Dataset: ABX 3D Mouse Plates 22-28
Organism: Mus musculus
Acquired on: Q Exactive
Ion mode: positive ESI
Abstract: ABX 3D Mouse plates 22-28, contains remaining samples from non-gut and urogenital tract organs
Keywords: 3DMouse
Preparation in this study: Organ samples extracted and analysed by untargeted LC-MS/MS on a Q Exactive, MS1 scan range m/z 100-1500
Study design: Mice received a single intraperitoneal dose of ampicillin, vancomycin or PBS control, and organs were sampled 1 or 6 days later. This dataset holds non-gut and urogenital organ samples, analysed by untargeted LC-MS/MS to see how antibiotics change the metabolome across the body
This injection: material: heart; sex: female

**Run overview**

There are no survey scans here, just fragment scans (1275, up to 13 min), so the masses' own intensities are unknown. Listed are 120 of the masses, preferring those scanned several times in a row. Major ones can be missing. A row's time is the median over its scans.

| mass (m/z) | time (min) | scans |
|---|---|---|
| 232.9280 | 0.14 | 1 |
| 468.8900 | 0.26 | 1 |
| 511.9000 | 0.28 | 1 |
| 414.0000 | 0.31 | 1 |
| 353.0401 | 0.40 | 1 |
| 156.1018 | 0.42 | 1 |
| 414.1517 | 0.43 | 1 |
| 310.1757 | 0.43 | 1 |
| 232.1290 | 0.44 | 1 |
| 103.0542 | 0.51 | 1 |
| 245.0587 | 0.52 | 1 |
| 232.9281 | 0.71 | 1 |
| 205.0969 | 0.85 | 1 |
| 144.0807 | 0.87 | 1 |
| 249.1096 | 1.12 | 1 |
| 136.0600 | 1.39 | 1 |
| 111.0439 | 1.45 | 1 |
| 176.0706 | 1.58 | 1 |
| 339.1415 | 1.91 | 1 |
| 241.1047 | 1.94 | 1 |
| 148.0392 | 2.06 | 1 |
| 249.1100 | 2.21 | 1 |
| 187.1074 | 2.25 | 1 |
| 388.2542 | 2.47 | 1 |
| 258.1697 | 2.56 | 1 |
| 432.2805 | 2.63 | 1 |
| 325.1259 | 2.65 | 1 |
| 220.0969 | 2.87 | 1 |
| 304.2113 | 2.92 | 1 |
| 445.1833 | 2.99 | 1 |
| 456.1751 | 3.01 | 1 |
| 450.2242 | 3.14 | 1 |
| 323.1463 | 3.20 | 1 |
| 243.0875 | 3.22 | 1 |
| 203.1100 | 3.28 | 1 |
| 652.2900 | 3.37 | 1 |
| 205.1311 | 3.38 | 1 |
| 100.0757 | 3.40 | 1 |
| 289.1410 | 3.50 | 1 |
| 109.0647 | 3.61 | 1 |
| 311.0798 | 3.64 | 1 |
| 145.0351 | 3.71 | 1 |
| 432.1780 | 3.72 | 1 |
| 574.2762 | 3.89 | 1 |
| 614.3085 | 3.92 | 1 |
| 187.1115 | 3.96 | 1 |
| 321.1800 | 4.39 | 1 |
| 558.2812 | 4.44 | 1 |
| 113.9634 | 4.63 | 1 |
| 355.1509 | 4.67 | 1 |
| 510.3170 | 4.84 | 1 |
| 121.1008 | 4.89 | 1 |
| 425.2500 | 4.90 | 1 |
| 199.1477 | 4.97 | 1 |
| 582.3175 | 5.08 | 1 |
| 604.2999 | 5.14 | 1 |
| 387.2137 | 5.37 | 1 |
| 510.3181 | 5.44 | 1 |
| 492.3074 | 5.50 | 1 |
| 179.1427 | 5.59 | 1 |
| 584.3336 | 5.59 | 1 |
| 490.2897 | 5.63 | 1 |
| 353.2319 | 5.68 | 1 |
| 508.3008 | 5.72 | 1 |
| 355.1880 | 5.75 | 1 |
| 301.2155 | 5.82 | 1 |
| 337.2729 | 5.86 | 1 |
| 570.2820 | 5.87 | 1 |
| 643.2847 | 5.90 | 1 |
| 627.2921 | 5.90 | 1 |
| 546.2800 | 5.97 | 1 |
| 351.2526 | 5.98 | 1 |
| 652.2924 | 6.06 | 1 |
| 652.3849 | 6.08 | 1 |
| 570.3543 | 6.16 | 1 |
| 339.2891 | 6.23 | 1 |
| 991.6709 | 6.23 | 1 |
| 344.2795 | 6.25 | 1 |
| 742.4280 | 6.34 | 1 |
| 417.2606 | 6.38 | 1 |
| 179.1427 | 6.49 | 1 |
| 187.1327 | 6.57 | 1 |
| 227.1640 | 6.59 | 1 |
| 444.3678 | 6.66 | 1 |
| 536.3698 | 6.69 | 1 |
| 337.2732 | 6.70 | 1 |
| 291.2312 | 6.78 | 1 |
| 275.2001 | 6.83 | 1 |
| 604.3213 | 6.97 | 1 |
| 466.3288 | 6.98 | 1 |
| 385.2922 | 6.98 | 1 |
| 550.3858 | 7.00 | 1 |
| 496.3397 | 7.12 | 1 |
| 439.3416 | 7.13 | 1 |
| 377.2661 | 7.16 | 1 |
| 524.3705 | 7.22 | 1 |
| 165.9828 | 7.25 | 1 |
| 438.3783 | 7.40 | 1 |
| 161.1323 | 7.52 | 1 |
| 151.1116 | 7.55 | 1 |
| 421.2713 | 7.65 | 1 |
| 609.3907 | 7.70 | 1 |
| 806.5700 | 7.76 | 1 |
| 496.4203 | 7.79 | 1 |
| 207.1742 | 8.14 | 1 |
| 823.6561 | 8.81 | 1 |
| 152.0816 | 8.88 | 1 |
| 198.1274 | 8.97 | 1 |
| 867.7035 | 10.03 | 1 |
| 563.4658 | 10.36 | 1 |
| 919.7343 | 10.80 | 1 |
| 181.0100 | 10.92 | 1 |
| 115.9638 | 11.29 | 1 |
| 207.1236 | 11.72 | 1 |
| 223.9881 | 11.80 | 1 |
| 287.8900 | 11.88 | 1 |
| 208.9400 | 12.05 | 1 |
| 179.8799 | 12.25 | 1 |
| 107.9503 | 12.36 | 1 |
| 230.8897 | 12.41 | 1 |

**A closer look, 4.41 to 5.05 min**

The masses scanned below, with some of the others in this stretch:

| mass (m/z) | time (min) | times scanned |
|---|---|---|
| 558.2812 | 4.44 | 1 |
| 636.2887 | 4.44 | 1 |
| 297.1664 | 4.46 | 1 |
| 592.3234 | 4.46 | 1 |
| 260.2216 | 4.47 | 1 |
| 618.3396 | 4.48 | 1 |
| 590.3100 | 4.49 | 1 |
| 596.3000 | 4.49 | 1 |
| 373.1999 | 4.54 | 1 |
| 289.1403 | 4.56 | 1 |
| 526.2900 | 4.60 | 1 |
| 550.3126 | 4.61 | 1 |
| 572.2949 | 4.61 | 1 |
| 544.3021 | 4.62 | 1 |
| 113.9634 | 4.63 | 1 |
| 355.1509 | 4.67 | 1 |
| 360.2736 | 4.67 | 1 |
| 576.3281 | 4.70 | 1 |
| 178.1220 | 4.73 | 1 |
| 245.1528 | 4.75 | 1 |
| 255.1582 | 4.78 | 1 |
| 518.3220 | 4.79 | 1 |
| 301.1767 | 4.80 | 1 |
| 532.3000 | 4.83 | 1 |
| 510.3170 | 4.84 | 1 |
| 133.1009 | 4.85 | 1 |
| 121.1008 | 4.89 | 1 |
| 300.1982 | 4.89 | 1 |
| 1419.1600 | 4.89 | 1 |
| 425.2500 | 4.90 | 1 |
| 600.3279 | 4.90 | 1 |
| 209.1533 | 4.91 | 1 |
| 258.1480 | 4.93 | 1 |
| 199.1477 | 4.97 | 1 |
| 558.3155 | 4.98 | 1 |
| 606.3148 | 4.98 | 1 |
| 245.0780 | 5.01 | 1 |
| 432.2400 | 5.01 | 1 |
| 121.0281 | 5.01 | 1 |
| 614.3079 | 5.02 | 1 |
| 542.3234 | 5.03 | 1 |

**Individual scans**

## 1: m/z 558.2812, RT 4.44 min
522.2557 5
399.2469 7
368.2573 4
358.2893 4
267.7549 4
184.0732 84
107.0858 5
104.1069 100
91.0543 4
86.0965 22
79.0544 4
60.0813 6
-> Fragments with one fitting formula: 104.1069 C5H14NO+, 86.0965 C5H12N+, 60.0813 C3H10N+.

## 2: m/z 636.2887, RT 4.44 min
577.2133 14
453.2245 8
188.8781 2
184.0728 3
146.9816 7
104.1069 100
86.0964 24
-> Ion formula probably C30H48NNaO10P+. Likely class: Glycerophospholipids. Another ion of the same compound would help confirm this.
Assigned peaks:
  146.9816 C2H5NaO4P+
  104.1069 C5H14NO+
  86.0964 C5H12N+

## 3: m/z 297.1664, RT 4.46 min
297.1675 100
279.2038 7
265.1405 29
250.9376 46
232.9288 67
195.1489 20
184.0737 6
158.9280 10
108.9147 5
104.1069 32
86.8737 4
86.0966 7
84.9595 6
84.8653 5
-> Likely inorganic or metal-containing ion. A better scan would help confirm this.

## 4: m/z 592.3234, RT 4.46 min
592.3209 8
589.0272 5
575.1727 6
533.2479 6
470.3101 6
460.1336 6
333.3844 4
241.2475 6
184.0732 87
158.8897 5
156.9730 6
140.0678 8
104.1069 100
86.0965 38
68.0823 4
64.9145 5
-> Tentatively the lipid LPC 18:1;O3 (C26H52NO10P, [M+Na]+).
Assigned peaks:
  592.3209 C26H52NNaO10P+ precursor
  533.2479 C23H43NaO10P+ (loss of C3H9N)
  140.0678 C5H11NNaO2+
  104.1069 C5H14NO+
  86.0965 C5H12N+

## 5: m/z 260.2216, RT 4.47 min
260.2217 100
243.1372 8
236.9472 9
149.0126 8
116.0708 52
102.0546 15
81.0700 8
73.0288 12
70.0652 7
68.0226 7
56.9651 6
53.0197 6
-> Likely formula C14H29NO3 ([M+H]+, ion C14H30NO3+).
Structure candidates, most likely first:
  3-oxotetradecanoic acid, CCCCCCCCCCCC(=O)CC(=O)O as [M+NH4]+ 0.16
  CC(C)OCCCNCC(C)C(=O)OC(C)(C)C as [M+H]+ 0.03
  something else 0.81
Assigned peaks:
  260.2217 C14H30NO3+ precursor
  116.0708 C5H10NO2+
  102.0546 C4H8NO2+
  81.0700 C6H9+
  73.0288 C3H5O2+
  70.0652 C4H8N+

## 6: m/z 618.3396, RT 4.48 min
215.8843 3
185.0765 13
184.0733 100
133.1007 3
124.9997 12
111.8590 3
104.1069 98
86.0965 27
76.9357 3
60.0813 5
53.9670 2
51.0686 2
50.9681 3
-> Likely formula C30H52NO10P ([M+H]+, ion C30H53NO10P+).
Assigned peaks:
  184.0733 C5H15NO4P+
  124.9997 C2H6O4P+
  104.1069 C5H14NO+
  86.0965 C5H12N+
  60.0813 C3H10N+

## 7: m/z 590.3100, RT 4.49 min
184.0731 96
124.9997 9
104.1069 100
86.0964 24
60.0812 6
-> Ion formula probably C28H49NO10P+.
Assigned peaks:
  184.0731 C5H15NO4P+
  124.9997 C2H6O4P+
  104.1069 C5H14NO+
  86.0964 C5H12N+
  60.0812 C3H10N+

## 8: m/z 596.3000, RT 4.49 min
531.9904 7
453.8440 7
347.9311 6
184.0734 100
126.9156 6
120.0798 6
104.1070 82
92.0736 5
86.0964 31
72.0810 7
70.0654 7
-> Ranked ion formulas (unconfirmed): C37H42NO6+ 0.53. If C37H42NO6+: fragment formulas: 120.0798 C8H10N+, 104.1070 C5H14NO+, 86.0964 C5H12N+, 72.0810 C4H10N+, 70.0654 C4H8N+.

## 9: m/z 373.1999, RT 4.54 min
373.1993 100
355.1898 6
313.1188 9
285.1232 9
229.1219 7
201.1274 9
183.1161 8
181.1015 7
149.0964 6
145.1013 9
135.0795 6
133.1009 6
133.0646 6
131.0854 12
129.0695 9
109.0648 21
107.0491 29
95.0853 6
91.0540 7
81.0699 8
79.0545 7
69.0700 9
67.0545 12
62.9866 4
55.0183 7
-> Composition C22H29O5+; not identified further.
Assigned peaks:
  373.1993 C22H29O5+ precursor
  355.1898 C22H27O4+ (loss of H2O)
  229.1219 C15H17O2+
  201.1274 C14H17O+
  183.1161 C14H15+
  181.1015 C14H13+
  149.0964 C10H13O+
  145.1013 C11H13+
  135.0795 C9H11O+
  133.1009 C10H13+
  133.0646 C9H9O+
  131.0854 C10H11+
  129.0695 C10H9+
  109.0648 C7H9O+
  107.0491 C7H7O+
  95.0853 C7H11+
  91.0540 C7H7+
  81.0699 C6H9+
  79.0545 C6H7+
  69.0700 C5H9+
  67.0545 C5H7+
  55.0183 C3H3O+

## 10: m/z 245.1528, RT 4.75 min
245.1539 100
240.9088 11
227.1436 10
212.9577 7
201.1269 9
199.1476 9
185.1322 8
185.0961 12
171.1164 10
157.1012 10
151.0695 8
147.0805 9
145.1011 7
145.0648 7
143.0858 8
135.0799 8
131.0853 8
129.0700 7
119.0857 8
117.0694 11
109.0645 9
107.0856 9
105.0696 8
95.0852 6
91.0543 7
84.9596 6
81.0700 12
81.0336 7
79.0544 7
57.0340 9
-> Composition C16H21O2+; not identified further.
Assigned peaks:
  245.1539 C16H21O2+ precursor
  227.1436 C16H19O+ (loss of H2O)
  201.1269 C14H17O+ (loss of C2H4O)
  199.1476 C15H19+ (loss of CH2O2)
  185.1322 C14H17+ (loss of C2H4O2)
  185.0961 C13H13O+ (loss of C3H8O)
  171.1164 C13H15+ (loss of C3H6O2)
  157.1012 C12H13+ (loss of C4H8O2)
  147.0805 C10H11O+ (loss of C6H10O)
  145.1011 C11H13+
  145.0648 C10H9O+
  143.0858 C11H11+
  135.0799 C9H11O+
  131.0853 C10H11+
  129.0700 C10H9+
  119.0857 C9H11+
  117.0694 C9H9+
  109.0645 C7H9O+
  107.0856 C8H11+
  105.0696 C8H9+
  95.0852 C7H11+
  91.0543 C7H7+
  81.0700 C6H9+
  81.0336 C5H5O+
  79.0544 C6H7+
  57.0340 C3H5O+

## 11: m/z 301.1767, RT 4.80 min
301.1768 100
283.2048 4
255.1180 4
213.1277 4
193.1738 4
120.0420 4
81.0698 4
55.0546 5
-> Ion formula probably C17H26NaO3+.

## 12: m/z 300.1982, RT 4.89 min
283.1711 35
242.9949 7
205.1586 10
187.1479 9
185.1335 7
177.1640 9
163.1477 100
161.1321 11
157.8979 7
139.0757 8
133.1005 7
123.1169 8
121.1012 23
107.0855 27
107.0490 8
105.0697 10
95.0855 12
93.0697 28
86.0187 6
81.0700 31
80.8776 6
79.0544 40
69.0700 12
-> Composition C16H30NO2S+; not identified further.
Assigned peaks:
  205.1586 C14H21O+
  187.1479 C14H19+
  177.1640 C13H21+
  163.1477 C12H19+
  161.1321 C12H17+
  139.0757 C8H11O2+
  133.1005 C10H13+
  123.1169 C9H15+
  121.1012 C9H13+
  107.0855 C8H11+
  107.0490 C7H7O+
  105.0697 C8H9+
  95.0855 C7H11+
  93.0697 C7H9+
  81.0700 C6H9+
  79.0544 C6H7+
  69.0700 C5H9+

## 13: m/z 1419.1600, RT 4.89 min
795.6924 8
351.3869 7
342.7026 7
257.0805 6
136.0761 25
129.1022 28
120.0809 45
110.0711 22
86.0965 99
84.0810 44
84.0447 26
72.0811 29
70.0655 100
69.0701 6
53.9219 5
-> Fragments with one fitting formula: 136.0761 C8H10NO+, 129.1022 C6H13N2O+, 120.0809 C8H10N+, 110.0711 C5H8N3+, 86.0965 C5H12N+, 84.0810 C5H10N+, 84.0447 C4H6NO+, 72.0811 C4H10N+, 70.0655 C4H8N+, 69.0701 C5H9+.

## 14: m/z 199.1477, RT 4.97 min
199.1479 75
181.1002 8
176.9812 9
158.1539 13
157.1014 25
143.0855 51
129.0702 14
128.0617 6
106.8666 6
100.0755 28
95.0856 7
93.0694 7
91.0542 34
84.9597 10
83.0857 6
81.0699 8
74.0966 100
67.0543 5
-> Ion formula probably C15H19+.

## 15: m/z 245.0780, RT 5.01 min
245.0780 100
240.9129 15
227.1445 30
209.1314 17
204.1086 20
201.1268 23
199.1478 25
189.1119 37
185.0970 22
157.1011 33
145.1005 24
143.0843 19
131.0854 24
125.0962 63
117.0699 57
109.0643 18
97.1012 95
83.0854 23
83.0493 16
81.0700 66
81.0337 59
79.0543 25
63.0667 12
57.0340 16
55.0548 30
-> Ion formula probably C12H14NaO4+. A better scan would help confirm this.
Assigned peaks:
  245.0780 C12H14NaO4+ precursor
  131.0854 C10H11+
  125.0962 C8H13O+
  117.0699 C9H9+
  109.0643 C7H9O+
  83.0854 C6H11+
  83.0493 C5H7O+
  81.0700 C6H9+
  81.0337 C5H5O+
  79.0543 C6H7+
  57.0340 C3H5O+
  55.0548 C4H7+

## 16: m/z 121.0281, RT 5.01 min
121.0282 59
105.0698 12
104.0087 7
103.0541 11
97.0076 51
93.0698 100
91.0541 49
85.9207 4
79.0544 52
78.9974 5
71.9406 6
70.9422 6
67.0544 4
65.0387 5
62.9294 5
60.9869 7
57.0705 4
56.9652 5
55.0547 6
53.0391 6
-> Ion formula probably C7H5O2+. Much of the strong signal is not assigned to this ion.

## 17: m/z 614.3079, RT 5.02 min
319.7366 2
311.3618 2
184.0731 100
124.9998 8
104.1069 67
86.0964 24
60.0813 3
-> Ion formula probably C30H49NO10P+.
Assigned peaks:
  184.0731 C5H15NO4P+
  124.9998 C2H6O4P+
  104.1069 C5H14NO+
  86.0964 C5H12N+

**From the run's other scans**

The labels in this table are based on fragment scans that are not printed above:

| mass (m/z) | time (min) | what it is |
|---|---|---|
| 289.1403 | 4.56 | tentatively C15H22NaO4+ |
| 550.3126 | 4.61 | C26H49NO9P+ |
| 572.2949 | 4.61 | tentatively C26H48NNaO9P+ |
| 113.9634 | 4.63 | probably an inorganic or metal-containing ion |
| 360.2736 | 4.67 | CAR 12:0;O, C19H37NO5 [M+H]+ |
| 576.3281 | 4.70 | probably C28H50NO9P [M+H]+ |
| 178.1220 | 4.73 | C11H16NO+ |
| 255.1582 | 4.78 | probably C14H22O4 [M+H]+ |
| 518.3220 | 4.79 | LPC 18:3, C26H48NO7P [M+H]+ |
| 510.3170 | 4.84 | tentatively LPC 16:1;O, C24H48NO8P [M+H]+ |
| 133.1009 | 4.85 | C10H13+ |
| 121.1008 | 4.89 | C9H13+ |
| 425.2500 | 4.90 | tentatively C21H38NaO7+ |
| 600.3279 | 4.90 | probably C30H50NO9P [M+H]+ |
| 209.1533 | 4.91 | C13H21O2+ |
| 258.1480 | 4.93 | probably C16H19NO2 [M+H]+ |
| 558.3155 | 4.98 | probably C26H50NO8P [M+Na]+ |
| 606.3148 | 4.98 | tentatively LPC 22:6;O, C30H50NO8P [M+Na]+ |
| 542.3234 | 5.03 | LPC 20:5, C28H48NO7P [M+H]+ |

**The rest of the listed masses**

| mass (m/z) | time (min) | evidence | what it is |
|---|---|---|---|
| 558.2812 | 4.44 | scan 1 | unlabelled |
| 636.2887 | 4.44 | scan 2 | tentatively C30H48NNaO10P+ |
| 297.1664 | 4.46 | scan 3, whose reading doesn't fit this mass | unlabelled |
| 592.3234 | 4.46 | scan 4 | tentatively LPC 18:1;O3, C26H52NO10P [M+Na]+ |
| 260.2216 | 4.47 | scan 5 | probably C14H29NO3 [M+H]+ |
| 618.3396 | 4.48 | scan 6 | probably C30H52NO10P [M+H]+ |
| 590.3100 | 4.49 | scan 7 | tentatively C28H49NO10P+ |
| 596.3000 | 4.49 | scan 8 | unlabelled |
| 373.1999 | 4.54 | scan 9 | C22H29O5+ |
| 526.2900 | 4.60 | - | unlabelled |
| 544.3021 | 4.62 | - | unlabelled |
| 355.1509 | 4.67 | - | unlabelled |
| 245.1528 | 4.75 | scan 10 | C16H21O2+ |
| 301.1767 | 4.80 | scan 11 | tentatively C17H26NaO3+ |
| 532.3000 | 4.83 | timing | probably [M+Na]+ of the molecule that gives 510.3170 (tentatively LPC 16:1;O) |
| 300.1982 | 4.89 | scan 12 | C16H30NO2S+ |
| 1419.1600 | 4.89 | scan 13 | unlabelled |
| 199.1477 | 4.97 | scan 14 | tentatively C15H19+ |
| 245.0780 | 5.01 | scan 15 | tentatively C12H14NaO4+ |
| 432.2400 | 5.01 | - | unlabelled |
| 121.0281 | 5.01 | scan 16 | tentatively C7H5O2+ (the spectrum may be mixed) |
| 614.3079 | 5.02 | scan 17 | tentatively C30H49NO10P+ |

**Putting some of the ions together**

- At 4.84 min, 2 masses probably come from one molecule, tentatively LPC 16:1;O (C24H48NO8P): 510.3170 [M+H]+ and 532.3000 [M+Na]+.